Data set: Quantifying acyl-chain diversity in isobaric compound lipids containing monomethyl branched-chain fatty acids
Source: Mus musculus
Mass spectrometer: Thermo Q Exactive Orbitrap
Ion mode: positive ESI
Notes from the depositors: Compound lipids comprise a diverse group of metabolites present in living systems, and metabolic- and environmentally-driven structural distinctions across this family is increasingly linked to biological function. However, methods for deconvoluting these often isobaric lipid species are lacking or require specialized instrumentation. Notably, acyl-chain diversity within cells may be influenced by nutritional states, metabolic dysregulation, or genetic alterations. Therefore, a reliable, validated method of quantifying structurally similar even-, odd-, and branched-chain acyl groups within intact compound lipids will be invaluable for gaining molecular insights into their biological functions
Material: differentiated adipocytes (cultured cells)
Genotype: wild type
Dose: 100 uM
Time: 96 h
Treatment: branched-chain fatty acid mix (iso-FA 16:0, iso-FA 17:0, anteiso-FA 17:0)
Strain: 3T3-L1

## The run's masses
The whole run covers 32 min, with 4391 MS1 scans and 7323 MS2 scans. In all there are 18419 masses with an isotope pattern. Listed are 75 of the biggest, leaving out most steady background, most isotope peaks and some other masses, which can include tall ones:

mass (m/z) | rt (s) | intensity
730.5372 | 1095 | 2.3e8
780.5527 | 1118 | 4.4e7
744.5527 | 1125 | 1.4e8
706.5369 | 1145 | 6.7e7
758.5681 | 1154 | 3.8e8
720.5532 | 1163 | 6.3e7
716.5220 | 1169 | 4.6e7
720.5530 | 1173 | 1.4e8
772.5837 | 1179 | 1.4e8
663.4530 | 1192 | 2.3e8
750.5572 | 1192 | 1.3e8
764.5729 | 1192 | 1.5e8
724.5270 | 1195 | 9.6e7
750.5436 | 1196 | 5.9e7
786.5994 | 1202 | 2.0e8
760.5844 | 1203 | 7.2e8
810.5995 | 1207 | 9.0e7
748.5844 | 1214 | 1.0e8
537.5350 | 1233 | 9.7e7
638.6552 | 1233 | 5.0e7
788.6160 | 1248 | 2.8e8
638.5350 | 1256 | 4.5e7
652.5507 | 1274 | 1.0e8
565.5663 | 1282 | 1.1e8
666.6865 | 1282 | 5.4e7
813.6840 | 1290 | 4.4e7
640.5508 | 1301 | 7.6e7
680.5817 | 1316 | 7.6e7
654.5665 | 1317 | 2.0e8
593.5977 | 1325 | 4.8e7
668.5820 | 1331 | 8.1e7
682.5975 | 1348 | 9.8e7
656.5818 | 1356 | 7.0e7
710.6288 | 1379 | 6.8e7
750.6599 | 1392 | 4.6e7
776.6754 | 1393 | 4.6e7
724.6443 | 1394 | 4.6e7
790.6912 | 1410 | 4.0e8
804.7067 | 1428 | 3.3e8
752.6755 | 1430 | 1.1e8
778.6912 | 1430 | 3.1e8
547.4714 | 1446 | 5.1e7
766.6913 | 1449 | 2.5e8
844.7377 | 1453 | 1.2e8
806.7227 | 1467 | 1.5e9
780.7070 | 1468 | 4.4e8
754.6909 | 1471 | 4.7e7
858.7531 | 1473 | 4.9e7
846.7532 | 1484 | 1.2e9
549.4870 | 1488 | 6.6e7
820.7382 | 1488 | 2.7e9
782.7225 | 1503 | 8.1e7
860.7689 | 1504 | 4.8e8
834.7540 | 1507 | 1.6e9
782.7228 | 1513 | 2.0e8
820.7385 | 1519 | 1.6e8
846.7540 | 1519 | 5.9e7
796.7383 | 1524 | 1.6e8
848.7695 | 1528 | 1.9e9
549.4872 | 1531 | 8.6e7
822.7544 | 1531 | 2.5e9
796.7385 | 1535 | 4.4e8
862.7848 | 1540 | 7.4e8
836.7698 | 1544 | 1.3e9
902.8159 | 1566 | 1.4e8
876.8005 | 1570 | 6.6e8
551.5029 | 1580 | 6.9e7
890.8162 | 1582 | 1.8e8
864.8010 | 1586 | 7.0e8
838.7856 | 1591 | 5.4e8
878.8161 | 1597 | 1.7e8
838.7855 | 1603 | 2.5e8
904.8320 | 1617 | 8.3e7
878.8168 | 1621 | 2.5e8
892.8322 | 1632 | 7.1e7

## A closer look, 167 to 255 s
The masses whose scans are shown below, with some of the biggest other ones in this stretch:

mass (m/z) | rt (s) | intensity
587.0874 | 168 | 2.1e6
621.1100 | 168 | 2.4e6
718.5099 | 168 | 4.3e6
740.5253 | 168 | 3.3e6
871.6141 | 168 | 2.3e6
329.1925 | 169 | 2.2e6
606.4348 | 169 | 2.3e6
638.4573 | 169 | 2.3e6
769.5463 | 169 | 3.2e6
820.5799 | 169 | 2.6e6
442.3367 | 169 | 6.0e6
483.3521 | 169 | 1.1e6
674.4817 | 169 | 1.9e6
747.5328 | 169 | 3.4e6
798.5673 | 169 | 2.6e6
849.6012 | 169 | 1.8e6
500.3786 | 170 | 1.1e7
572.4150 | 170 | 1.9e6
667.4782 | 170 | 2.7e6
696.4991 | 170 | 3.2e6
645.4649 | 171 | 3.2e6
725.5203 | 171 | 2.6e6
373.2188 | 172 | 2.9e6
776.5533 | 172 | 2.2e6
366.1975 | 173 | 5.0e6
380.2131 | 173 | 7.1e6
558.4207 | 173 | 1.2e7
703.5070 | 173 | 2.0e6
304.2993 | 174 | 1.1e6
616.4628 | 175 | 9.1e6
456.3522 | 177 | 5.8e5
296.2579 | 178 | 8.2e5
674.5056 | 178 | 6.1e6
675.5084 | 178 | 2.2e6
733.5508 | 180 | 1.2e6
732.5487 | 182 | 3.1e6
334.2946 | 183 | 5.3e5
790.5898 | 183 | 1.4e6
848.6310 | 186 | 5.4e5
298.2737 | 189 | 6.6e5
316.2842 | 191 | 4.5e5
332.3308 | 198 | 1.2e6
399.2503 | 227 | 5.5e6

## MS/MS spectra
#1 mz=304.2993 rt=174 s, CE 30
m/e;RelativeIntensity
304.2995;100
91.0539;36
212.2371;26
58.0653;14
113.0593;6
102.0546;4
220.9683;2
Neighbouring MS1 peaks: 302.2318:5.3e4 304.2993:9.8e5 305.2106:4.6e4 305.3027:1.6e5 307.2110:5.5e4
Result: The ion is C21H38N+. Class: Benzene and substituted derivatives.

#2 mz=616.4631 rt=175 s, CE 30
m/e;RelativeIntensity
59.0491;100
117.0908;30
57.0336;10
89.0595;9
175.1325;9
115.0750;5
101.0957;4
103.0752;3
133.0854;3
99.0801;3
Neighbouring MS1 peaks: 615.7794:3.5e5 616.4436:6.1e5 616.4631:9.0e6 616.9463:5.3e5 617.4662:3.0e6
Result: Assigned ions: 117.0908 C6H13O2+, 89.0595 C4H9O2+, 59.0491 C3H7O+, 57.0336 C3H5O+. Likely PPG (10), CC(O)COC(C)COC(C)COC(C)COC(C)COC(C)COC(C)COC(C)COC(C)COC(C)CO (C30H62O11, [M+NH4]+). Class: Organooxygen compounds.
Candidates for C30H62O11 [M+NH4]+, with the chance of each:
PPG (10), CC(O)COC(C)COC(C)COC(C)COC(C)COC(C)COC(C)COC(C)COC(C)COC(C)CO (0.81)
CC(O)COC(C)COC(C)COC(C)COC(C)COCC(C)OCC(C)OCC(C)OCC(C)OCC(C)O (0.06)
something else (0.13)

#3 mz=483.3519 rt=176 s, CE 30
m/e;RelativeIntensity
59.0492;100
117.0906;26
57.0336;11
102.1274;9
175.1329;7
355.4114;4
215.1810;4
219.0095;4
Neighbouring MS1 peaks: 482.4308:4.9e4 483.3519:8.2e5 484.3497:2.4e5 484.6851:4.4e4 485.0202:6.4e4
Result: Assigned product ions: 175.1329 C9H19O3+, 117.0906 C6H13O2+, 59.0492 C3H7O+, 57.0336 C3H5O+. Likely PPG (8), CC(O)COC(C)COC(C)COC(C)COC(C)COC(C)COC(C)COC(C)CO or a close isomer (C24H50O9, [M+H]+). Class: Organooxygen compounds.
Candidates for C24H50O9 [M+H]+, with the chance of each:
PPG (8), CC(O)COC(C)COC(C)COC(C)COC(C)COC(C)COC(C)COC(C)CO (0.41)
CC(O)COC(C)COC(C)COC(C)COCC(C)OCC(C)OCC(C)OCC(C)O (0.06)
something else (0.53)

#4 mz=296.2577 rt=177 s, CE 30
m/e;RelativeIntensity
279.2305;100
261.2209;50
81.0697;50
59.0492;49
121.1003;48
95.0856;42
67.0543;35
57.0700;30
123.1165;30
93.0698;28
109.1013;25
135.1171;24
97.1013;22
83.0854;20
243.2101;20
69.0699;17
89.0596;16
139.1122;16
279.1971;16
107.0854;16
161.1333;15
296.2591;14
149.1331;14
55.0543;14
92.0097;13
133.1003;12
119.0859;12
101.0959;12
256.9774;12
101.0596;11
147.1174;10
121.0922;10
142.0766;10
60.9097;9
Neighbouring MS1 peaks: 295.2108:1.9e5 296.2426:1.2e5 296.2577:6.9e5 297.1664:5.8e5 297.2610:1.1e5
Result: Assigned product ions: 279.2305 C18H31O2+, 261.2209 C18H29O+, 121.1003 C9H13+, 95.0856 C7H11+, 81.0697 C6H9+, 59.0492 C3H7O+. C18H34NO2+; most likely C18H30O2 as [M+NH4]+. No structure assigned.

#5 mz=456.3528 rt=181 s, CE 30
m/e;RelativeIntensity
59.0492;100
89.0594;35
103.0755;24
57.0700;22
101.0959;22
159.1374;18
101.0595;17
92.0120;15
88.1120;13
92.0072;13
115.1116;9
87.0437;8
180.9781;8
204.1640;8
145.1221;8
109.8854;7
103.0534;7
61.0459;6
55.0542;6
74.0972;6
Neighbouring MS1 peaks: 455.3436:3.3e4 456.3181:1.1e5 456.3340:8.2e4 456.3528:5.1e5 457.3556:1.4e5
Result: C22H50NO8+; most likely C22H46O8 as [M+NH4]+. No structure assigned. Class: Organooxygen compounds. A better scan would help confirm this.

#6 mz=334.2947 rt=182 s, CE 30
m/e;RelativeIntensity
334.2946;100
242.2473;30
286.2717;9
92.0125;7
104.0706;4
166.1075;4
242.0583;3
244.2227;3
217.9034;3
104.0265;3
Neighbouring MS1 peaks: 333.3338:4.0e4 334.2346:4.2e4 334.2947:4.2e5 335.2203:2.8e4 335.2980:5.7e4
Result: Assigned product ions: 242.2473 C15H32NO+, 166.1075 C6H16NO4+, 104.0706 C4H10NO2+. The ion is C18H40NO4+. Class: Organonitrogen compounds.
Candidates, with the chance of each:
CCCCCCCCCCCC[N+](CO)(CCO)CC(O)CO as [M]+ (in silico) (0.10)
3-[2,3-dihydroxypropyl(dodecyl)amino]propane-1,2-diol, CCCCCCCCCCCCN(CC(O)CO)CC(O)CO as [M+H]+ (0.08)
CCCCCCCCCCCC[N+](CO)(CO)CCOCCO as [M]+ (in silico) (0.03)
something else (0.79)

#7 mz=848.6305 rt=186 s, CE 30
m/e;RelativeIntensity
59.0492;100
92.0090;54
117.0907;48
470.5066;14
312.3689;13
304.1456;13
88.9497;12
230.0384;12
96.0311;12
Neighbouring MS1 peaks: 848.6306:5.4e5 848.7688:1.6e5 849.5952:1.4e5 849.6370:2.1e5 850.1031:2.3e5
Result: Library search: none. No formula scored well. By mass alone: 117.0907 C6H13O2+, 59.0492 C3H7O+.

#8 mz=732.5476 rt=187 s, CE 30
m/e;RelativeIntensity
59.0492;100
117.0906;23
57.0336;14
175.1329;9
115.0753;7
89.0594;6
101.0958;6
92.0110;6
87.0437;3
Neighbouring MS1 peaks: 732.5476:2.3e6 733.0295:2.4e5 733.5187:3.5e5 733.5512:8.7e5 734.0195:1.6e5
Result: Assigned ions: 175.1329 C9H19O3+, 117.0906 C6H13O2+, 115.0753 C6H11O2+, 89.0594 C4H9O2+, 59.0492 C3H7O+, 57.0336 C3H5O+. PPG (12), CC(O)COC(C)COC(C)COC(C)COC(C)COC(C)COC(C)COC(C)COC(C)COC(C)COC(C)COC(C)CO; C36H74O13, [M+NH4]+. No standard was run. Class: Organooxygen compounds.
Candidates for C36H74O13 [M+NH4]+, with the chance of each:
PPG (12), CC(O)COC(C)COC(C)COC(C)COC(C)COC(C)COC(C)COC(C)COC(C)COC(C)COC(C)COC(C)CO (0.92)
something else (0.08)

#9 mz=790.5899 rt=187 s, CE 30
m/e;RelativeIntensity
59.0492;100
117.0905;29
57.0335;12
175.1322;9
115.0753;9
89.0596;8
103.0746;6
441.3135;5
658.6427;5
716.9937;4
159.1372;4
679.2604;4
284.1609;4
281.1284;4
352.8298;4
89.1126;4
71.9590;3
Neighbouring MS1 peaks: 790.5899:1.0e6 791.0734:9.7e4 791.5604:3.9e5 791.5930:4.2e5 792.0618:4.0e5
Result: Assigned product ions: 175.1322 C9H19O3+, 117.0905 C6H13O2+, 115.0753 C6H11O2+, 89.0596 C4H9O2+, 59.0492 C3H7O+, 57.0335 C3H5O+. Likely CC(O)COC(C)COC(C)COC(C)COC(C)COC(C)COC(C)COC(C)COC(C)COC(C)COC(C)COC(C)COC(C)CO (C39H80O14, [M+NH4]+). Class: Organooxygen compounds.
Candidates for C39H80O14 [M+NH4]+, with the chance of each:
CC(O)COC(C)COC(C)COC(C)COC(C)COC(C)COC(C)COC(C)COC(C)COC(C)COC(C)COC(C)COC(C)CO (0.74)
something else (0.26)

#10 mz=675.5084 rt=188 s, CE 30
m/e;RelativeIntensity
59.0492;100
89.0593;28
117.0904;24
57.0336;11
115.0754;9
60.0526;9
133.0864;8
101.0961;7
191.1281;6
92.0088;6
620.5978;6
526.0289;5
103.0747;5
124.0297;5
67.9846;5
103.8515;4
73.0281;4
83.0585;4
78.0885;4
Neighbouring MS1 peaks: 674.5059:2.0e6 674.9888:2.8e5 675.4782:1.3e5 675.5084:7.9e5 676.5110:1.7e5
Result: Likely PPG (11), CC(O)COC(C)COC(C)COC(C)COC(C)COC(C)COC(C)COC(C)COC(C)COC(C)COC(C)CO (C33H68O12, [M+NH4]+). Class: Organooxygen compounds. What was isolated is the M+1 isotope of that ion.

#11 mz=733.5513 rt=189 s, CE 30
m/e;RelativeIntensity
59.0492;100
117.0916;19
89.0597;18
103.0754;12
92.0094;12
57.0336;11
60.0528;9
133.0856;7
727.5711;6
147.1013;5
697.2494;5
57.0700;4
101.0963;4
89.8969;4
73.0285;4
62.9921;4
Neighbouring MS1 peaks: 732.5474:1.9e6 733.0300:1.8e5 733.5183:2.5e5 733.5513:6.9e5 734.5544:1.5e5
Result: Likely PPG (12), CC(O)COC(C)COC(C)COC(C)COC(C)COC(C)COC(C)COC(C)COC(C)COC(C)COC(C)COC(C)CO (C36H74O13, [M+NH4]+). Class: Organooxygen compounds. What was isolated is the M+1 isotope of that ion. The spectrum may be mixed.

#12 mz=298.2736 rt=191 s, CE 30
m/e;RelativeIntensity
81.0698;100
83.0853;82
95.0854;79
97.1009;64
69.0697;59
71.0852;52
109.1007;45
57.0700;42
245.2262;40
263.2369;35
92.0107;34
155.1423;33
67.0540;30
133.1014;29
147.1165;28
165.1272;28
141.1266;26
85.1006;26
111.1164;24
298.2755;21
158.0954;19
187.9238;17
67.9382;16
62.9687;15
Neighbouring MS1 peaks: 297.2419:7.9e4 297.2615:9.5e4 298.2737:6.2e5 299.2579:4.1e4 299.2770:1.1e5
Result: Peaks explained: 97.1009 C7H13+, 95.0854 C7H11+, 83.0853 C6H11+, 81.0698 C6H9+, 71.0852 C5H11+, 69.0697 C5H9+. The ion is C18H36NO2+.

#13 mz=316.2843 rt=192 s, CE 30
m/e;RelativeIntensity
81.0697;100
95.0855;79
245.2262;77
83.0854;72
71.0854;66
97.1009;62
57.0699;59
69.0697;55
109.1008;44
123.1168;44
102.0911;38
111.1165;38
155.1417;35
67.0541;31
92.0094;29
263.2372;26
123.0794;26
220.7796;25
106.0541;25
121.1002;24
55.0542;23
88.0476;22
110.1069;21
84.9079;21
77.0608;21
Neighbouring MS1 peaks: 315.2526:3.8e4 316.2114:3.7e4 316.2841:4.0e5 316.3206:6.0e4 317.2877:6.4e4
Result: Fragments: 245.2262 C18H29+, 95.0855 C7H11+, 83.0854 C6H11+, 81.0697 C6H9+. The ion is C18H38NO3+.

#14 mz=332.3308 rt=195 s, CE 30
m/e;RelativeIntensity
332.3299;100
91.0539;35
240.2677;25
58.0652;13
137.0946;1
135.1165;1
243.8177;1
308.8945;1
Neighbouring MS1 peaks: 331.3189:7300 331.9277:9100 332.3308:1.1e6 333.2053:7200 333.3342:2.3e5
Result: Assigned ions: 240.2677 C16H34N+, 91.0539 C7H7+, 58.0652 C3H8N+. The ion is C23H42N+. Class: Benzene and substituted derivatives.

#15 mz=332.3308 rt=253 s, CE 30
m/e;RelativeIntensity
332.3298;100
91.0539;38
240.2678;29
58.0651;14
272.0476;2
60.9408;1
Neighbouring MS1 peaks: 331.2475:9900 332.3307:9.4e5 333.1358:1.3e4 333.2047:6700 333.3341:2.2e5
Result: Fragments: 240.2678 C16H34N+, 91.0539 C7H7+, 58.0651 C3H8N+. The ion is C23H42N+. Class: Benzene and substituted derivatives.

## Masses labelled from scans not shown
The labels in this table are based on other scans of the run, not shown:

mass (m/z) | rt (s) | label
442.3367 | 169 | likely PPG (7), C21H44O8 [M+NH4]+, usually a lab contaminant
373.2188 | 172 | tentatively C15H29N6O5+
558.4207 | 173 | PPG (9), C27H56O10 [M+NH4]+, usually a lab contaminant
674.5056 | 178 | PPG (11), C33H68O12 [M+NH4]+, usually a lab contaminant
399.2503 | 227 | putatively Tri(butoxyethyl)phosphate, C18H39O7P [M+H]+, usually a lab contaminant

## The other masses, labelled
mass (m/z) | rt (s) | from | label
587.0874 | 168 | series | likely a PEG-type polymer or detergent, one of a series with steps of C2H4O
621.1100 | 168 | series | likely a PEG-type polymer or detergent, one of a series with steps of C2H4O
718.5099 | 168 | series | likely a PEG-type polymer or detergent, one of a series with steps of C2H4O
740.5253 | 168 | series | likely a PEG-type polymer or detergent, one of a series with steps of C2H4O
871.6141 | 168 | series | likely a PEG-type polymer or detergent, one of a series with steps of C2H4O
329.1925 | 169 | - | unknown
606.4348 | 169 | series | likely a PEG-type polymer or detergent, one of a series with steps of C2H4O
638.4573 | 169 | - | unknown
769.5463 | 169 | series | likely a PEG-type polymer or detergent, one of a series with steps of C2H4O
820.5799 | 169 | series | likely a PEG-type polymer or detergent, one of a series with steps of C2H4O
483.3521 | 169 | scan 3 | likely PPG (8) or an isomer, C24H50O9 [M+H]+, usually a lab contaminant
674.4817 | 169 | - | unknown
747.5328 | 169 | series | likely a PEG-type polymer or detergent, one of a series with steps of C2H4O
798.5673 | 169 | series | likely a PEG-type polymer or detergent, one of a series with steps of C2H4O
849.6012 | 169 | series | likely a PEG-type polymer or detergent, one of a series with steps of C2H4O
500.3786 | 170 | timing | probably [M+NH4]+ of the molecule that gives 483.3521 (likely PPG (8) or an isomer), usually a lab contaminant
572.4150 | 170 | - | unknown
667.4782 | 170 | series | likely a PEG-type polymer or detergent, one of a series with steps of C2H4O
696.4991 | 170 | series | likely a PEG-type polymer or detergent, one of a series with steps of C2H4O
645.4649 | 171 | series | likely a PEG-type polymer or detergent, one of a series with steps of C2H4O
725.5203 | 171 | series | likely a PEG-type polymer or detergent, one of a series with steps of C2H4O
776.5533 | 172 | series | likely a PEG-type polymer or detergent, one of a series with steps of C2H4O
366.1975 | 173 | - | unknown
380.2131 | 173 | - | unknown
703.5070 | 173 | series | likely a PEG-type polymer or detergent, one of a series with steps of C2H4O
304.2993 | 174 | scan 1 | C21H38N+
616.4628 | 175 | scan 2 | likely PPG (10), C30H62O11 [M+NH4]+, usually a lab contaminant
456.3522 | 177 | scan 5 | probably C22H46O8 [M+NH4]+
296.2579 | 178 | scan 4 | probably C18H30O2 [M+NH4]+
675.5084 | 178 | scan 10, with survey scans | probably an isotope peak of 674.5056
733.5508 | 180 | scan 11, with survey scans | probably an isotope peak of 732.5487
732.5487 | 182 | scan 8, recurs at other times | PPG (12), C36H74O13 [M+NH4]+, usually a lab contaminant (perhaps background, or a peak's tail)
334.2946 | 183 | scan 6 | C18H40NO4+
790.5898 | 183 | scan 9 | likely CC(O)COC(C)COC(C)COC(C)COC(C)COC(C)COC(C)COC(C)COC(C)COC(C)COC(C)COC(C)COC(C)CO, C39H80O14 [M+NH4]+, usually a lab contaminant
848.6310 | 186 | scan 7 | unknown
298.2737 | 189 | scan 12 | C18H36NO2+
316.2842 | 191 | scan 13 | C18H38NO3+
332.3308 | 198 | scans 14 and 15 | C23H42N+

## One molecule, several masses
- At 169 s, 2 masses probably come from one molecule, likely PPG (8) or an isomer (C24H50O9), usually a lab contaminant: 483.3521 [M+H]+ and 500.3786 [M+NH4]+.